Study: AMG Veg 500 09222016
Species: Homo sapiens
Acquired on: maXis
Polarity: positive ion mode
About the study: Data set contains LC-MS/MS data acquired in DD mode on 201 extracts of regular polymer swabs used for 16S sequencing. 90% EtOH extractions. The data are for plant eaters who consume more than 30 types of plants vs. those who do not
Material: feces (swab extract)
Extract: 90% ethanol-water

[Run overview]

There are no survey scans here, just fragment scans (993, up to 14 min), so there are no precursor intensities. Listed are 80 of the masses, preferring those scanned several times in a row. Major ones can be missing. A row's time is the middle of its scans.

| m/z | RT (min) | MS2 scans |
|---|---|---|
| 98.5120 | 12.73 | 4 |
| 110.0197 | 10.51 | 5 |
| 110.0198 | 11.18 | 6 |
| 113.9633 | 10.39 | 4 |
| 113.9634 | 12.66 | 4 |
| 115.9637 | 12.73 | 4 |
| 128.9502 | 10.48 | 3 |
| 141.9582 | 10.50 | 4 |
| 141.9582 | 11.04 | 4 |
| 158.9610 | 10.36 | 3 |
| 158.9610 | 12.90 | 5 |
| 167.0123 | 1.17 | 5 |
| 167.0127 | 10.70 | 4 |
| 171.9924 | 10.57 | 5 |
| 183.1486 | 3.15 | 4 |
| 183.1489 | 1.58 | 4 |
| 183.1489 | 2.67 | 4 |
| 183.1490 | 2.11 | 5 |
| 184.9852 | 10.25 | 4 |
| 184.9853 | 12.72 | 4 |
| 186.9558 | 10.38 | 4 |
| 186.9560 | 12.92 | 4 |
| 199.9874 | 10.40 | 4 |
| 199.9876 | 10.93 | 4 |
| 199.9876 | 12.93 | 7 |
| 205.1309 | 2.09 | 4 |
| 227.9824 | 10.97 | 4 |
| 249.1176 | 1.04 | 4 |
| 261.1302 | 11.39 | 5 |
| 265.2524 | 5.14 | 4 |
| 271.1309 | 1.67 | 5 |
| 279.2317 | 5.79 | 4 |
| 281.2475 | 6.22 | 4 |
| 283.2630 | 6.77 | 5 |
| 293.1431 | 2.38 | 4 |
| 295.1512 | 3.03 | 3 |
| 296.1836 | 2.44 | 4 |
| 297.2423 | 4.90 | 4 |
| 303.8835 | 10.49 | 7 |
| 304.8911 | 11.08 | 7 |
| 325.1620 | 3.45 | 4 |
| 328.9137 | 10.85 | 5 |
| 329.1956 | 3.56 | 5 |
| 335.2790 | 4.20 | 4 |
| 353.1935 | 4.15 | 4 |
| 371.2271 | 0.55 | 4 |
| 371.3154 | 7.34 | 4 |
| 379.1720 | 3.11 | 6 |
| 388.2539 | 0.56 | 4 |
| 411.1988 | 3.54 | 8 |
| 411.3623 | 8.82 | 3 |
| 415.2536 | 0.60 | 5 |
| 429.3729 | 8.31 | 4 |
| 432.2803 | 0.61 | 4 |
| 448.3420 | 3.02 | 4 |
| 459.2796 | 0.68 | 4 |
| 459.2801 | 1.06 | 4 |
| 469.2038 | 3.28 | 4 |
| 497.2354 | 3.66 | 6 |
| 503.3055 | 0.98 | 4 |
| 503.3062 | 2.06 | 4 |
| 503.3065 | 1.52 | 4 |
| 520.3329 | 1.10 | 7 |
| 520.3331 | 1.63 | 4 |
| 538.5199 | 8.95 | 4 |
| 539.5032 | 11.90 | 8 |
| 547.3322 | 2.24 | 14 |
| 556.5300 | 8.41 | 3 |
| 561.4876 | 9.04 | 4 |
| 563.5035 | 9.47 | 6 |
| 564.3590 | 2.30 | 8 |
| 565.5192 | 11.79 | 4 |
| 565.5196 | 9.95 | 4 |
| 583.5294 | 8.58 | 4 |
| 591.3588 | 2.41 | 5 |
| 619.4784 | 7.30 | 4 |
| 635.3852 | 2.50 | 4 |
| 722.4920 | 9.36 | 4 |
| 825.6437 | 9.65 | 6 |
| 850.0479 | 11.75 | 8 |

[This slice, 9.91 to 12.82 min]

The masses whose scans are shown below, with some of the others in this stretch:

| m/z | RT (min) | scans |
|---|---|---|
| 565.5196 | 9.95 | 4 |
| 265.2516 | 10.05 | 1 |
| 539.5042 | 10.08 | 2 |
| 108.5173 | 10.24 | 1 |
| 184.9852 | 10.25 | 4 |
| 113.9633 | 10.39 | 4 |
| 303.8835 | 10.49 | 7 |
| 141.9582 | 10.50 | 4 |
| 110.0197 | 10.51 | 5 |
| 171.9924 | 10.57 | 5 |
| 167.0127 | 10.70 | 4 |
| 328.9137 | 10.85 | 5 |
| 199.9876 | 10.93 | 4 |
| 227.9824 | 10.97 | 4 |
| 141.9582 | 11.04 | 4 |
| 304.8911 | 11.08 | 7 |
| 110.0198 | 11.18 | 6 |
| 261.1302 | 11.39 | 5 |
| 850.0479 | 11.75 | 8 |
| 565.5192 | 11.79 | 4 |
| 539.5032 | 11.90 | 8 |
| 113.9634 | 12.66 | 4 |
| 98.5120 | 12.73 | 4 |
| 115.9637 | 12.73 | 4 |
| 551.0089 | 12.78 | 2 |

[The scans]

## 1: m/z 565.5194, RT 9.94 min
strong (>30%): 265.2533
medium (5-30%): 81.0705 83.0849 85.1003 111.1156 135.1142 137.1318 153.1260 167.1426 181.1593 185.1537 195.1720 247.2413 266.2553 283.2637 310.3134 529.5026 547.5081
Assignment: Ion formula C36H69O4+; adduct and structure open. Estimated probability 1.00. Class: Fatty Acyls.
Peak formulas, by exact mass: 547.5081 = C36H67O3+ (H2O lost) | 283.2637 = C18H35O2+ | 265.2533 = C18H33O+ | 247.2413 = C18H31+ | 185.1537 = C11H21O2+ | 181.1593 = C12H21O+ | 167.1426 = C11H19O+ | 137.1318 = C10H17+ | 85.1003 = C6H13+ | 83.0849 = C6H11+ | 81.0705 = C6H9+

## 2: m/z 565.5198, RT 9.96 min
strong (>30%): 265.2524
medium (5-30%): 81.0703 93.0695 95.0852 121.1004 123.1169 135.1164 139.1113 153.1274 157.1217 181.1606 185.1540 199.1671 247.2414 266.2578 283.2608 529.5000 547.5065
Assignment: Ion formula C36H69O4+; adduct and structure open. Estimated probability 1.00. Class: Fatty Acyls.
Peak formulas, by exact mass: 547.5065 = C36H67O3+ (H2O lost) | 265.2524 = C18H33O+ | 247.2414 = C18H31+ | 185.1540 = C11H21O2+ | 157.1217 = C9H17O2+ | 153.1274 = C10H17O+ | 139.1113 = C9H15O+ | 135.1164 = C10H15+ | 123.1169 = C9H15+ | 121.1004 = C9H13+ | 95.0852 = C7H11+ | 93.0695 = C7H9+ | 81.0703 = C6H9+

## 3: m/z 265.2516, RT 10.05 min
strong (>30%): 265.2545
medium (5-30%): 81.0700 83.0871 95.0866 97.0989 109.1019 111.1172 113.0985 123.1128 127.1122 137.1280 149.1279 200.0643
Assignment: Small ions: 127.1122 C8H15O+, 111.1172 C8H15+, 81.0700 C6H9+.

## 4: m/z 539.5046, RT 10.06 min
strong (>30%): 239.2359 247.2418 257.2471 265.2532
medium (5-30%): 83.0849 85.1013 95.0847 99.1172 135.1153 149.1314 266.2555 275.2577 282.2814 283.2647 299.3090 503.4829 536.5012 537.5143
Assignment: Ion formula C34H67O4+; adduct and structure open. Estimated probability 1.00. Class: Fatty Acyls.
Peak formulas, by exact mass: 503.4829 = C34H63O2+ (2 H2O lost) | 275.2577 = C16H35O3+ | 265.2532 = C18H33O+ | 257.2471 = C16H33O2+ | 247.2418 = C18H31+ | 239.2359 = C16H31O+ | 149.1314 = C11H17+ | 99.1172 = C7H15+ | 95.0847 = C7H11+ | 85.1013 = C6H13+ | 83.0849 = C6H11+

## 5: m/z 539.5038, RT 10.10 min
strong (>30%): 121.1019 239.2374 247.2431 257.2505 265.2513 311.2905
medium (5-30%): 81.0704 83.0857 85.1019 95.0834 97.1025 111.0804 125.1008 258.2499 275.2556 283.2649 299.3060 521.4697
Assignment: Ion formula C34H67O4+; adduct and structure open. A better scan would help confirm this.

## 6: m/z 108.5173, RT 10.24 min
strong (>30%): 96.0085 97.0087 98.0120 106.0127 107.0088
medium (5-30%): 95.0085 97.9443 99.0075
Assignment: No annotation.

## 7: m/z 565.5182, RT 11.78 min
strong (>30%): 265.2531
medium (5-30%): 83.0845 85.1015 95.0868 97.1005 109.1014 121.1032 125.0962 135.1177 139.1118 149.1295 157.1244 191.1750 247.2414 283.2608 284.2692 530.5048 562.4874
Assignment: Ion formula C36H69O4+; adduct and structure open. Estimated probability 1.00. Class: Fatty Acyls.
Peak formulas, by exact mass: 265.2531 = C18H33O+ | 247.2414 = C18H31+ | 139.1118 = C9H15O+ | 125.0962 = C8H13O+ | 109.1014 = C8H13+ | 97.1005 = C7H13+ | 85.1015 = C6H13+ | 83.0845 = C6H11+

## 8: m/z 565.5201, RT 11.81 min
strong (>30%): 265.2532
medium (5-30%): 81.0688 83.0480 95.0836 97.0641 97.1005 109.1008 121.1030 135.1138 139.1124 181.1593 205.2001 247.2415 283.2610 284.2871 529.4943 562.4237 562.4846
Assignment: Ion formula C36H69O4+; adduct and structure open. Estimated probability 0.98. Class: Fatty Acyls.
Peak formulas, by exact mass: 265.2532 = C18H33O+ | 247.2415 = C18H31+ | 181.1593 = C12H21O+ | 139.1124 = C9H15O+ | 109.1008 = C8H13+ | 97.1005 = C7H13+ | 97.0641 = C6H9O+ | 81.0688 = C6H9+

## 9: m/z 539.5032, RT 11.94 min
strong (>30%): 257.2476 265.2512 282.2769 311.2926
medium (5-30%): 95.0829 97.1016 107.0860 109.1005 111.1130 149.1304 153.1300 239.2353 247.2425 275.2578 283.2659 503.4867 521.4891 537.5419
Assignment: Ion formula C34H67O4+; adduct and structure open. Estimated probability 0.98. Class: Fatty Acyls.
Peak formulas, by exact mass: 311.2926 = C20H39O2+ | 275.2578 = C16H35O3+ | 265.2512 = C18H33O+ | 257.2476 = C16H33O2+ | 247.2425 = C18H31+ | 109.1005 = C8H13+ | 107.0860 = C8H11+ | 97.1016 = C7H13+

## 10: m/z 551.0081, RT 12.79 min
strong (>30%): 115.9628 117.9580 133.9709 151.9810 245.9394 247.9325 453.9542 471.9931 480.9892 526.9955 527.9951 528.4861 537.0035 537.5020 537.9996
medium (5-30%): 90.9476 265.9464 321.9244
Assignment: Reads as inorganic or metal-containing ion. Estimated probability 0.65.

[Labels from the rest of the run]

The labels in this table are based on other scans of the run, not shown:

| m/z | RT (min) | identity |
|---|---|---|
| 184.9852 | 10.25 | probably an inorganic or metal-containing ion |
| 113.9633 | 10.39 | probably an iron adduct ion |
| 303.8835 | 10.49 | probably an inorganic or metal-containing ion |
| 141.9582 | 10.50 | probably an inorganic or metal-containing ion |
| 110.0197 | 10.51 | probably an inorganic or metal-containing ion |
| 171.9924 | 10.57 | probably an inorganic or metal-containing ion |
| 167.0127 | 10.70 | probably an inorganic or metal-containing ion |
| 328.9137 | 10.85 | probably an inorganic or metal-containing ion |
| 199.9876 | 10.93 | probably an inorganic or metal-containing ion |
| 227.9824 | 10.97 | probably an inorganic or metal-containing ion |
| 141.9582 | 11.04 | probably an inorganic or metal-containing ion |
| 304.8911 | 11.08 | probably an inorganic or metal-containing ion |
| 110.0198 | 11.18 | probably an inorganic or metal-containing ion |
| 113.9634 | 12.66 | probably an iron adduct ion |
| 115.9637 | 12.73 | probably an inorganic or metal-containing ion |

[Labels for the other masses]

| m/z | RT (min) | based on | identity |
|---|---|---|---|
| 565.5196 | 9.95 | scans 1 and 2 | C36H69O4+ |
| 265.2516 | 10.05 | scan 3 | no label |
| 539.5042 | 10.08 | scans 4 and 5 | C34H67O4+ |
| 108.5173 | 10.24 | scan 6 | no label |
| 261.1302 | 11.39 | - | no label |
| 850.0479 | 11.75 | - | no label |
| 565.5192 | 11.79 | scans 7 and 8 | C36H69O4+ |
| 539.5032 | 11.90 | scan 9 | C34H67O4+ |
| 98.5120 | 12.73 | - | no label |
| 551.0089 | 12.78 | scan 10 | probably an inorganic or metal-containing ion |